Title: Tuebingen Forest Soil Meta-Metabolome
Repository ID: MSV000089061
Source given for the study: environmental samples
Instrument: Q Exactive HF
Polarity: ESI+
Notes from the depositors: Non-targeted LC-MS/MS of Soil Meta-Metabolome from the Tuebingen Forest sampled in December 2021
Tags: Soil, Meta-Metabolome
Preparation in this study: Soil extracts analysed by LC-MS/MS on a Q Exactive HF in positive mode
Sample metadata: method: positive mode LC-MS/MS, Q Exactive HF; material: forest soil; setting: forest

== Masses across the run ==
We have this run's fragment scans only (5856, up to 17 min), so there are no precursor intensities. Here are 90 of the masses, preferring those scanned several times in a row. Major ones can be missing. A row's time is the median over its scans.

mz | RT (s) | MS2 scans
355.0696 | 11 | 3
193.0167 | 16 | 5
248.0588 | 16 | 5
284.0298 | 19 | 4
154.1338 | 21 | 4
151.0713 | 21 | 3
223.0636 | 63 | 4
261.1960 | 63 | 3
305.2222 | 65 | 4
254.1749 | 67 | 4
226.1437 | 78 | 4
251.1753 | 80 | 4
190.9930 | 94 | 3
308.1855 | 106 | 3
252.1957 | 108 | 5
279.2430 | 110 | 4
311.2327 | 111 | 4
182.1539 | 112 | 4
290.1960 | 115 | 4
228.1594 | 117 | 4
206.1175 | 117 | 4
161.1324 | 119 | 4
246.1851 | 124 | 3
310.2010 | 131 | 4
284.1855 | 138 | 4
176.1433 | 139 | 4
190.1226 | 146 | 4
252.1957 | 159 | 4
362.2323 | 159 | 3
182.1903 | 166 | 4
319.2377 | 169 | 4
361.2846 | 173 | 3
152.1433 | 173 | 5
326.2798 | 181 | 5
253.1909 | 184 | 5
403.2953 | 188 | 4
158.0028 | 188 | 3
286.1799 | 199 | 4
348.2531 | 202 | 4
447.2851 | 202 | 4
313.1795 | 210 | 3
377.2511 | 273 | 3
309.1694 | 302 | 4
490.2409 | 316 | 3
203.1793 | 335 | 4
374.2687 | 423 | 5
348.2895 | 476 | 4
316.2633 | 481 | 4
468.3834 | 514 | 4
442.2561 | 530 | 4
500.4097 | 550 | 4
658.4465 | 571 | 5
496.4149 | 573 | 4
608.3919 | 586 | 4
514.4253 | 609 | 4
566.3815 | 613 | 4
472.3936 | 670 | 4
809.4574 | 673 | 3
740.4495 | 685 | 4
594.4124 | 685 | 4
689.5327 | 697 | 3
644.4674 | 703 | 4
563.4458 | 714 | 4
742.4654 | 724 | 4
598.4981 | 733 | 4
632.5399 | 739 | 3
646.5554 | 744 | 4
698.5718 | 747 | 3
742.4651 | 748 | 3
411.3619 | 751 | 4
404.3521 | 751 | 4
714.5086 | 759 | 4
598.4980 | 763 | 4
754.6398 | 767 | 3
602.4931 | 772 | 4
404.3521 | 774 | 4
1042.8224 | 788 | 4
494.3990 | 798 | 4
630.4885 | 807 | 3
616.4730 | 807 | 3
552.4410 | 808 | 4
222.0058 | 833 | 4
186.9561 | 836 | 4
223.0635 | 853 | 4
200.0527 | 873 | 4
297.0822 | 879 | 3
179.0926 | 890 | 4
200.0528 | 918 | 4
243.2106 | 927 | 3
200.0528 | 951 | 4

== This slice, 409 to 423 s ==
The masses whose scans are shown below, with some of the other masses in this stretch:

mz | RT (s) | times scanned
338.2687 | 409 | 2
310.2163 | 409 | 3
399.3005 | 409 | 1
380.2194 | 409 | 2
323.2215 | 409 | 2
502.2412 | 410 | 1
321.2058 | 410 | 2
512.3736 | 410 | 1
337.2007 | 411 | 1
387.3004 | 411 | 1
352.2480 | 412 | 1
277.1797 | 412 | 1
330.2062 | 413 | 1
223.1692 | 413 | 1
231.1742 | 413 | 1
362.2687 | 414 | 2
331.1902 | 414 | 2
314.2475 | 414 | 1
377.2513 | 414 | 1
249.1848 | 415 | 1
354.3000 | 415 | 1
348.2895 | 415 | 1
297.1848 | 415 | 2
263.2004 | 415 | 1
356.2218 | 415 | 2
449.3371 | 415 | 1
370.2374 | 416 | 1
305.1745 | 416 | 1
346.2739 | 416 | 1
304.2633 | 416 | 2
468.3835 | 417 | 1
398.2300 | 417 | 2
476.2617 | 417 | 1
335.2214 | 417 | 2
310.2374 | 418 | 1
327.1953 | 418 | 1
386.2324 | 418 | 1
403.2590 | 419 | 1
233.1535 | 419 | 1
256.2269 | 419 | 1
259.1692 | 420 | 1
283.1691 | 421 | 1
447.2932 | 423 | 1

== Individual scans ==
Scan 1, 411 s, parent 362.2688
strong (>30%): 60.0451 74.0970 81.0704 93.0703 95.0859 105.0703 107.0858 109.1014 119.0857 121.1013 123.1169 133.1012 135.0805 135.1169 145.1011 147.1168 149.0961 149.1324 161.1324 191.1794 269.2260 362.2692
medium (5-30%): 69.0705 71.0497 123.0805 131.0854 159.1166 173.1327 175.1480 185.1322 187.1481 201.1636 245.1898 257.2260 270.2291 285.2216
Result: Composition C22H36NO3+; not identified further. Confidence 1.00.
Annotated peaks:
  60.0451: C2H6NO+
  69.0705: C5H9+
  71.0497: C4H7O+
  74.0970: C4H12N+
  81.0704: C6H9+
  93.0703: C7H9+
  95.0859: C7H11+
  105.0703: C8H9+
  107.0858: C8H11+
  109.1014: C8H13+
  119.0857: C9H11+
  123.0805: C8H11O+
  135.0805: C9H11O+
  149.0961: C10H13O+
  175.1480: C13H19+
  187.1481: C14H19+
  191.1794: C14H23+
  201.1636: C15H21+
  245.1898: C17H25O+
  257.2260: C19H29+
  269.2260: C20H29+ (C2H7NO3 lost)
  285.2216: C20H29O+ (C2H7NO2 lost)
  362.2692: C22H36NO3+ precursor

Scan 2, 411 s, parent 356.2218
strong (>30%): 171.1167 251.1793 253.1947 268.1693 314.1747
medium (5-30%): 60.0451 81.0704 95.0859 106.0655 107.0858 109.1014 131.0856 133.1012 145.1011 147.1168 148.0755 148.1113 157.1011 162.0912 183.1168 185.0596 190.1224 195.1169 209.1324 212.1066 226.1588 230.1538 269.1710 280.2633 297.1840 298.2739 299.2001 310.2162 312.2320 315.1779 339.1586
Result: Composition C22H30NO3+; not identified further. Confidence 0.99.
Annotated peaks:
  60.0451: C2H6NO+
  81.0704: C6H9+
  95.0859: C7H11+
  106.0655: C7H8N+
  107.0858: C8H11+
  109.1014: C8H13+
  148.0755: C9H10NO+
  148.1113: C10H14N+
  162.0912: C10H12NO+
  183.1168: C14H15+
  185.0596: C12H9O2+
  190.1224: C12H16NO+
  195.1169: C15H15+
  209.1324: C16H17+
  212.1066: C14H14NO+
  226.1588: C16H20N+
  230.1538: C15H20NO+
  251.1793: C19H23+
  253.1947: C19H25+
  268.1693: C18H22NO+ (C4H8O2 lost)
  299.2001: C20H27O2+ (C2H3NO lost)
  310.2162: C21H28NO+ (CH2O2 lost)
  312.2320: C21H30NO+ (CO2 lost)
  314.1747: C19H24NO3+ (C3H6 lost)

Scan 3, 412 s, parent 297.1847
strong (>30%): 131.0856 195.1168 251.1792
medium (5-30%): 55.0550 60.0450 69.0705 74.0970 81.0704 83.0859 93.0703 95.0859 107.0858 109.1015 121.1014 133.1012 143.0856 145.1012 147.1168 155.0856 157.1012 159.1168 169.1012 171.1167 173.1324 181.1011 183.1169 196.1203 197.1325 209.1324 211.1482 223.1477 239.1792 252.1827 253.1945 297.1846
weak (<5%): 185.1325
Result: Composition C20H25O2+; not identified further. Confidence 0.99.
Annotated peaks:
  55.0550: C4H7+
  69.0705: C5H9+
  81.0704: C6H9+
  83.0859: C6H11+
  93.0703: C7H9+
  95.0859: C7H11+
  107.0858: C8H11+
  109.1015: C8H13+
  143.0856: C11H11+
  155.0856: C12H11+
  169.1012: C13H13+
  181.1011: C14H13+
  183.1169: C14H15+
  195.1168: C15H15+
  197.1325: C15H17+
  209.1324: C16H17+ (C4H8O2 lost)
  211.1482: C16H19+ (C4H6O2 lost)
  223.1477: C17H19+ (C3H6O2 lost)
  239.1792: C18H23+ (C2H2O2 lost)
  251.1792: C19H23+ (CH2O2 lost)
  253.1945: C19H25+ (CO2 lost)
  297.1846: C20H25O2+ precursor

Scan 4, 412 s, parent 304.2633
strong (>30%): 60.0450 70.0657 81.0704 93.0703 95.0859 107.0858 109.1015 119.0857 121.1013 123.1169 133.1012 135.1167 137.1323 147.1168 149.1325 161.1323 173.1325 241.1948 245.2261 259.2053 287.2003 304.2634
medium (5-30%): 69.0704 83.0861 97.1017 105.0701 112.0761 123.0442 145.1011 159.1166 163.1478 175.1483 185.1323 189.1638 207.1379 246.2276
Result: Composition C20H34NO+; not identified further. Confidence 0.99.
Annotated peaks:
  60.0450: C2H6NO+
  69.0704: C5H9+
  70.0657: C4H8N+
  81.0704: C6H9+
  83.0861: C6H11+
  93.0703: C7H9+
  95.0859: C7H11+
  97.1017: C7H13+
  105.0701: C8H9+
  107.0858: C8H11+
  109.1015: C8H13+
  112.0761: C6H10NO+
  119.0857: C9H11+
  137.1323: C10H17+
  163.1478: C12H19+
  175.1483: C13H19+
  189.1638: C14H21+
  241.1948: C18H25+
  245.2261: C18H29+ (C2H5NO lost)
  259.2053: C18H27O+ (C2H7N lost)
  304.2634: C20H34NO+ precursor

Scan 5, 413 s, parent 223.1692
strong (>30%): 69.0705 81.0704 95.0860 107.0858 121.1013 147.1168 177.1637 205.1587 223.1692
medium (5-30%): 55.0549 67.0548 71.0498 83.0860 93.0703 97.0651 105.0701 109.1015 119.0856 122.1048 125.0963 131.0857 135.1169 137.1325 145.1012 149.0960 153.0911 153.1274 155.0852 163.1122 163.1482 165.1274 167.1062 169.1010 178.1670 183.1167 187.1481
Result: Composition C14H23O2+; not identified further. Confidence 1.00.
Annotated peaks:
  55.0549: C4H7+
  67.0548: C5H7+
  69.0705: C5H9+
  71.0498: C4H7O+
  81.0704: C6H9+
  83.0860: C6H11+
  93.0703: C7H9+
  95.0860: C7H11+
  97.0651: C6H9O+
  105.0701: C8H9+
  107.0858: C8H11+
  109.1015: C8H13+
  119.0856: C9H11+
  125.0963: C8H13O+ (C6H10O lost)
  137.1325: C10H17+ (C4H6O2 lost)
  149.0960: C10H13O+ (C4H10O lost)
  153.0911: C9H13O2+ (C5H10 lost)
  153.1274: C10H17O+ (C4H6O lost)
  163.1122: C11H15O+ (C3H8O lost)
  163.1482: C12H19+ (C2H4O2 lost)
  165.1274: C11H17O+ (C3H6O lost)
  167.1062: C10H15O2+ (C4H8 lost)
  177.1637: C13H21+ (CH2O2 lost)
  187.1481: C14H19+ (2 H2O lost)
  205.1587: C14H21O+ (H2O lost)
  223.1692: C14H23O2+ precursor

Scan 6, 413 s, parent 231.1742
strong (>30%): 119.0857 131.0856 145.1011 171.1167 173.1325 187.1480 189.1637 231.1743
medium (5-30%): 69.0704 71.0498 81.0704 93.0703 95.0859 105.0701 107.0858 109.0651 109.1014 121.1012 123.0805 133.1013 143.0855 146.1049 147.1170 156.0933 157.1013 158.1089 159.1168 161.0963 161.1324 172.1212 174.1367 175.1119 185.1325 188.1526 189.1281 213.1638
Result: Composition C16H23O+; not identified further. Confidence 1.00.
Annotated peaks:
  69.0704: C5H9+
  71.0498: C4H7O+
  81.0704: C6H9+
  93.0703: C7H9+
  95.0859: C7H11+
  105.0701: C8H9+
  107.0858: C8H11+
  109.0651: C7H9O+
  109.1014: C8H13+
  119.0857: C9H11+
  123.0805: C8H11O+
  143.0855: C11H11+ (C5H12O lost)
  161.0963: C11H13O+ (C5H10 lost)
  175.1119: C12H15O+ (C4H8 lost)
  187.1480: C14H19+ (C2H4O lost)
  189.1281: C13H17O+ (C3H6 lost)
  189.1637: C14H21+ (C2H2O lost)
  213.1638: C16H21+ (H2O lost)
  231.1743: C16H23O+ precursor

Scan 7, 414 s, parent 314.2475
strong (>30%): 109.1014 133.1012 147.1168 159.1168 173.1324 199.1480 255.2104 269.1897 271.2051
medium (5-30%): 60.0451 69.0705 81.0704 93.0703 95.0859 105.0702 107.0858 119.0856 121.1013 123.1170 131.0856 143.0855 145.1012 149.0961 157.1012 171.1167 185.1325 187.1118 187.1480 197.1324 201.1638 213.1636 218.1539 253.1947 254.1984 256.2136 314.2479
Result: Composition C21H32NO+; not identified further. Confidence 0.96.
Annotated peaks:
  60.0451: C2H6NO+
  69.0705: C5H9+
  81.0704: C6H9+
  93.0703: C7H9+
  95.0859: C7H11+
  105.0702: C8H9+
  107.0858: C8H11+
  109.1014: C8H13+
  119.0856: C9H11+
  143.0855: C11H11+
  149.0961: C10H13O+
  187.1118: C13H15O+
  187.1480: C14H19+
  197.1324: C15H17+
  199.1480: C15H19+
  201.1638: C15H21+
  213.1636: C16H21+
  218.1539: C14H20NO+ (C7H12 lost)
  253.1947: C19H25+ (C2H7NO lost)
  255.2104: C19H27+ (C2H5NO lost)
  269.1897: C19H25O+ (C2H7N lost)
  271.2051: C19H27O+ (C2H5N lost)
  314.2479: C21H32NO+ precursor

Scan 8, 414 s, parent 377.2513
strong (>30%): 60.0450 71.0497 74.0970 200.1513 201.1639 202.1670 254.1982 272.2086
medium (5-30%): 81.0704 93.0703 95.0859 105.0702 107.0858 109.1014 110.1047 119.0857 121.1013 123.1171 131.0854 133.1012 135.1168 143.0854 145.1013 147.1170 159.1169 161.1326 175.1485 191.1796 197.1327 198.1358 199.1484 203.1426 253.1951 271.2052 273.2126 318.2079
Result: Composition C22H34NO4+; not identified further. The selected precursor is its M+1 isotope peak. Confidence 0.95.

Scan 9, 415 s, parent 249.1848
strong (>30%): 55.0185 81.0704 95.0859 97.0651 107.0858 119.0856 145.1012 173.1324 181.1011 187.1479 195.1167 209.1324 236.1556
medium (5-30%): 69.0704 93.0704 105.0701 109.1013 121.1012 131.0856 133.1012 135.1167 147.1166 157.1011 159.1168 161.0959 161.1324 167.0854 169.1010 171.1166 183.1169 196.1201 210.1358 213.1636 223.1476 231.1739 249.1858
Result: Composition C16H25O2+; not identified further. Confidence 1.00.
Annotated peaks:
  55.0185: C3H3O+
  69.0704: C5H9+
  81.0704: C6H9+
  93.0704: C7H9+
  95.0859: C7H11+
  97.0651: C6H9O+
  105.0701: C8H9+
  107.0858: C8H11+
  109.1013: C8H13+
  119.0856: C9H11+
  161.0959: C11H13O+ (C5H12O lost)
  169.1010: C13H13+
  183.1169: C14H15+
  187.1479: C14H19+ (C2H6O2 lost)
  213.1636: C16H21+ (2 H2O lost)
  231.1739: C16H23O+ (H2O lost)
  249.1858: C16H25O2+ precursor

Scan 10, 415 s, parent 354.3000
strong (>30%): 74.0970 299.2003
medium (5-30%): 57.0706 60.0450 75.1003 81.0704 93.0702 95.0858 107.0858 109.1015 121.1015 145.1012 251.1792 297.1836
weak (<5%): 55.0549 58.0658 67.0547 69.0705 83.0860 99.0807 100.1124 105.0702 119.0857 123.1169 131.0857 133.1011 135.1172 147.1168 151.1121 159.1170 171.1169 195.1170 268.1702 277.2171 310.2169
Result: Composition C21H40NO3+; not identified further. Confidence 0.99.
Annotated peaks:
  57.0706: C4H9+
  69.0705: C5H9+
  81.0704: C6H9+
  83.0860: C6H11+
  93.0702: C7H9+
  95.0858: C7H11+
  99.0807: C6H11O+
  107.0858: C8H11+
  109.1015: C8H13+
  119.0857: C9H11+

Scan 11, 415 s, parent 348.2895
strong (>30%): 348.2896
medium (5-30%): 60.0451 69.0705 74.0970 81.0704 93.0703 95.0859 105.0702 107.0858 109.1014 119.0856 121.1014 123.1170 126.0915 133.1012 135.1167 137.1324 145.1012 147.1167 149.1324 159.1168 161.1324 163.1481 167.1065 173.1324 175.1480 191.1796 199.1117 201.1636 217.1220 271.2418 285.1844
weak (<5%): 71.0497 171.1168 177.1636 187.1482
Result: Composition C22H38NO2+; not identified further. Confidence 0.96.
Annotated peaks:
  60.0451: C2H6NO+
  69.0705: C5H9+
  71.0497: C4H7O+
  74.0970: C4H12N+
  81.0704: C6H9+
  93.0703: C7H9+
  95.0859: C7H11+
  105.0702: C8H9+
  107.0858: C8H11+
  109.1014: C8H13+
  119.0856: C9H11+
  126.0915: C7H12NO+
  137.1324: C10H17+
  163.1481: C12H19+
  167.1065: C10H15O2+
  175.1480: C13H19+
  177.1636: C13H21+
  187.1482: C14H19+
  191.1796: C14H23+
  201.1636: C15H21+
  271.2418: C20H31+ (C2H7NO2 lost)
  348.2896: C22H38NO2+ precursor

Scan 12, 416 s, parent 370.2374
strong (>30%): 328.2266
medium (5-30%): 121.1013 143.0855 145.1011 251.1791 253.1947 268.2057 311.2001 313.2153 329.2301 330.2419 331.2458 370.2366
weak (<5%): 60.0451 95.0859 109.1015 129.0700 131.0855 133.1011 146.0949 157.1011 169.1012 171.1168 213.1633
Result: Composition C23H32NO3+; not identified further. Confidence 0.96.
Annotated peaks:
  60.0451: C2H6NO+
  109.1015: C8H13+
  143.0855: C11H11+
  251.1791: C19H23+
  253.1947: C19H25+
  268.2057: C19H26N+
  311.2001: C21H27O2+ (C2H5NO lost)
  328.2266: C21H30NO2+ (C2H2O lost)
  370.2366: C23H32NO3+ precursor

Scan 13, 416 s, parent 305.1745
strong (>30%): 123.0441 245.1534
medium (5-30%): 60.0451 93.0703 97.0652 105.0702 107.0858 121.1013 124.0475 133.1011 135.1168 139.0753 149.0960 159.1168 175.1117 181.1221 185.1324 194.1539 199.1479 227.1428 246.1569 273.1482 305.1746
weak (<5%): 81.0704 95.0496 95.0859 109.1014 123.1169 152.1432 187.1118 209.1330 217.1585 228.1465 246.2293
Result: Composition C18H25O4+; not identified further. Confidence 1.00.
Annotated peaks:
  93.0703: C7H9+
  97.0652: C6H9O+
  105.0702: C8H9+
  107.0858: C8H11+
  123.0441: C7H7O2+
  139.0753: C8H11O2+
  149.0960: C10H13O+
  175.1117: C12H15O+
  181.1221: C11H17O2+
  199.1479: C15H19+
  217.1585: C15H21O+ (C3H4O3 lost)
  227.1428: C16H19O+ (C2H6O3 lost)
  245.1534: C16H21O2+ (C2H4O2 lost)
  273.1482: C17H21O3+ (CH4O lost)
  305.1746: C18H25O4+ precursor

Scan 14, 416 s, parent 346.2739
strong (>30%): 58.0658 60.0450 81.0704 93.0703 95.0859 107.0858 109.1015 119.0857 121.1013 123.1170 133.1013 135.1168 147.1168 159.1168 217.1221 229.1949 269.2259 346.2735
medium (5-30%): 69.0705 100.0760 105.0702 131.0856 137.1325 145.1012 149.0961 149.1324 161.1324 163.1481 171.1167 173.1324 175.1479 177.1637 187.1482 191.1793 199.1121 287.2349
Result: Composition C22H36NO2+; not identified further. Confidence 0.99. Class: Prenol lipids.
Annotated peaks:
  58.0658: C3H8N+
  60.0450: C2H6NO+
  69.0705: C5H9+
  81.0704: C6H9+
  93.0703: C7H9+
  95.0859: C7H11+
  100.0760: C5H10NO+
  105.0702: C8H9+
  107.0858: C8H11+
  109.1015: C8H13+
  119.0857: C9H11+
  137.1325: C10H17+
  149.0961: C10H13O+
  163.1481: C12H19+
  175.1479: C13H19+
  177.1637: C13H21+
  187.1482: C14H19+
  191.1793: C14H23+
  217.1221: C14H17O2+
  229.1949: C17H25+
  269.2259: C20H29+ (C2H7NO2 lost)
  346.2735: C22H36NO2+ precursor

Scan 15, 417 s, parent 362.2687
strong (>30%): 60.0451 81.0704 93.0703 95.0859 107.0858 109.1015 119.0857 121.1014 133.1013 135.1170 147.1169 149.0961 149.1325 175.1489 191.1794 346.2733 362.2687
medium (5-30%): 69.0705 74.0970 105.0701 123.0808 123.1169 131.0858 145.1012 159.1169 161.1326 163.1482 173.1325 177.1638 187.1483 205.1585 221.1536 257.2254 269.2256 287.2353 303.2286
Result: Composition C22H36NO3+; not identified further. Confidence 0.99.
Annotated peaks:
  60.0451: C2H6NO+
  69.0705: C5H9+
  74.0970: C4H12N+
  81.0704: C6H9+
  93.0703: C7H9+
  95.0859: C7H11+
  105.0701: C8H9+
  107.0858: C8H11+
  109.1015: C8H13+
  119.0857: C9H11+
  123.0808: C8H11O+
  149.0961: C10H13O+
  163.1482: C12H19+
  175.1489: C13H19+
  177.1638: C13H21+
  187.1483: C14H19+
  191.1794: C14H23+
  205.1585: C14H21O+
  221.1536: C14H21O2+
  362.2687: C22H36NO3+ precursor

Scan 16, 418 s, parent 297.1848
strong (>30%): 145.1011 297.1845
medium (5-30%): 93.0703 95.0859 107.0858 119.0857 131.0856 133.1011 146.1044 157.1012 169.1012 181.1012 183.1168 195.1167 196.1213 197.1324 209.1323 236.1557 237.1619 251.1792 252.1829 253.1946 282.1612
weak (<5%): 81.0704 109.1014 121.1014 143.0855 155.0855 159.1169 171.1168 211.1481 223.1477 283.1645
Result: Composition C20H25O2+; not identified further. Confidence 1.00. Class: Prenol lipids.
Annotated peaks:
  93.0703: C7H9+
  95.0859: C7H11+
  107.0858: C8H11+
  119.0857: C9H11+
  143.0855: C11H11+
  169.1012: C13H13+
  181.1012: C14H13+
  183.1168: C14H15+
  195.1167: C15H15+
  197.1324: C15H17+
  209.1323: C16H17+ (C4H8O2 lost)
  211.1481: C16H19+ (C4H6O2 lost)
  236.1557: C18H20+•
  251.1792: C19H23+ (CH2O2 lost)
  253.1946: C19H25+ (CO2 lost)
  282.1612: C19H22O2+•
  297.1845: C20H25O2+ precursor

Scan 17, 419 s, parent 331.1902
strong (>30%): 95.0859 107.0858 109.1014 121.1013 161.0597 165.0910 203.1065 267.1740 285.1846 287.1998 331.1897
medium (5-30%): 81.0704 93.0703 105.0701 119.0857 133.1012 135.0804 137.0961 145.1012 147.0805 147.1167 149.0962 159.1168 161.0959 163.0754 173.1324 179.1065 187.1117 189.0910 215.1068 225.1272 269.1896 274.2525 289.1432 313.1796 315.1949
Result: Composition C20H27O4+; not identified further. Confidence 1.00.
Annotated peaks:
  81.0704: C6H9+
  93.0703: C7H9+
  95.0859: C7H11+
  105.0701: C8H9+
  107.0858: C8H11+
  109.1014: C8H13+
  119.0857: C9H11+
  135.0804: C9H11O+
  137.0961: C9H13O+
  147.0805: C10H11O+
  149.0962: C10H13O+
  161.0597: C10H9O2+
  161.0959: C11H13O+
  163.0754: C10H11O2+
  165.0910: C10H13O2+
  179.1065: C11H15O2+
  187.1117: C13H15O+
  189.0910: C12H13O2+
  203.1065: C13H15O2+
  215.1068: C14H15O2+
  225.1272: C16H17O+
  267.1740: C19H23O+ (CH2O2 + H2O lost)
  269.1896: C19H25O+ (CH2O3 lost)
  285.1846: C19H25O2+ (CH2O2 lost)
  289.1432: C17H21O4+ (C3H6 lost)
  313.1796: C20H25O3+ (H2O lost)
  331.1897: C20H27O4+ precursor

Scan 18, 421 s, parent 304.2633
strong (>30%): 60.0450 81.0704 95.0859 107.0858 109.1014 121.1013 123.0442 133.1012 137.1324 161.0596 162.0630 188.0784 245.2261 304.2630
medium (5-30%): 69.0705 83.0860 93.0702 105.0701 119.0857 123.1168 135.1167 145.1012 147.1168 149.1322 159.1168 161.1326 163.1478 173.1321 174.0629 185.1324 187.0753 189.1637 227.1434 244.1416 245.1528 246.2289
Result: Composition C20H34NO+; not identified further. Confidence 0.99.
Annotated peaks:
  60.0450: C2H6NO+
  69.0705: C5H9+
  81.0704: C6H9+
  83.0860: C6H11+
  93.0702: C7H9+
  95.0859: C7H11+
  105.0701: C8H9+
  107.0858: C8H11+
  109.1014: C8H13+
  119.0857: C9H11+
  137.1324: C10H17+
  163.1478: C12H19+
  189.1637: C14H21+
  245.2261: C18H29+ (C2H5NO lost)
  304.2630: C20H34NO+ precursor

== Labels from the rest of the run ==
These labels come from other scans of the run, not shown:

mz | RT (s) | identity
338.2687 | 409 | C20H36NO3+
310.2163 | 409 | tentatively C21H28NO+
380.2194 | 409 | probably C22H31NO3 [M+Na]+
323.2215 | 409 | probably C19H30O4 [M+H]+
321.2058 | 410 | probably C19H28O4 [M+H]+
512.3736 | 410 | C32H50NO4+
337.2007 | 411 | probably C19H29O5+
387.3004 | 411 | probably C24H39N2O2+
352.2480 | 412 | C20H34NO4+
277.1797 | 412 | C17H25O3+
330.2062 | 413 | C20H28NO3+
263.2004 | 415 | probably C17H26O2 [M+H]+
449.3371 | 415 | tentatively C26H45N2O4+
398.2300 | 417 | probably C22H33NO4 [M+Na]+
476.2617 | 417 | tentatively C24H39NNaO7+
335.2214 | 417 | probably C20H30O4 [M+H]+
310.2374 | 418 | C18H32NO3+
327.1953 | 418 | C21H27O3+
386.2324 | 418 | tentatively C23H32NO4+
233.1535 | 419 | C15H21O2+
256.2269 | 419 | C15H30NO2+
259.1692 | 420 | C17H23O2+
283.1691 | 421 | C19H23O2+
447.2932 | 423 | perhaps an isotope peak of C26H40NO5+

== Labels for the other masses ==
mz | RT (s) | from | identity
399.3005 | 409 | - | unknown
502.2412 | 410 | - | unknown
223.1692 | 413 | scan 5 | C14H23O2+
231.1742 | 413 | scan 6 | C16H23O+
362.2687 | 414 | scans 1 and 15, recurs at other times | C22H36NO3+ (perhaps background, or a peak's tail)
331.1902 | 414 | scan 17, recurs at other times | C20H27O4+ (perhaps background, or a peak's tail)
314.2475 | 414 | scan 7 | C21H32NO+
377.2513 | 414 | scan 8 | perhaps an isotope peak of C22H34NO4+
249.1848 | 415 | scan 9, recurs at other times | C16H25O2+ (perhaps background, or a peak's tail)
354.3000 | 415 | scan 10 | C21H40NO3+
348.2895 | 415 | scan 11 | C22H38NO2+
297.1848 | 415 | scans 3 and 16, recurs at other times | C20H25O2+ (perhaps background, or a peak's tail)
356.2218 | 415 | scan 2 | C22H30NO3+
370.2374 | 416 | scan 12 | C23H32NO3+
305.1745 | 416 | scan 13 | C18H25O4+
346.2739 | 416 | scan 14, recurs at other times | C22H36NO2+ (perhaps background, or a peak's tail)
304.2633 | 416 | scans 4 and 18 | C20H34NO+
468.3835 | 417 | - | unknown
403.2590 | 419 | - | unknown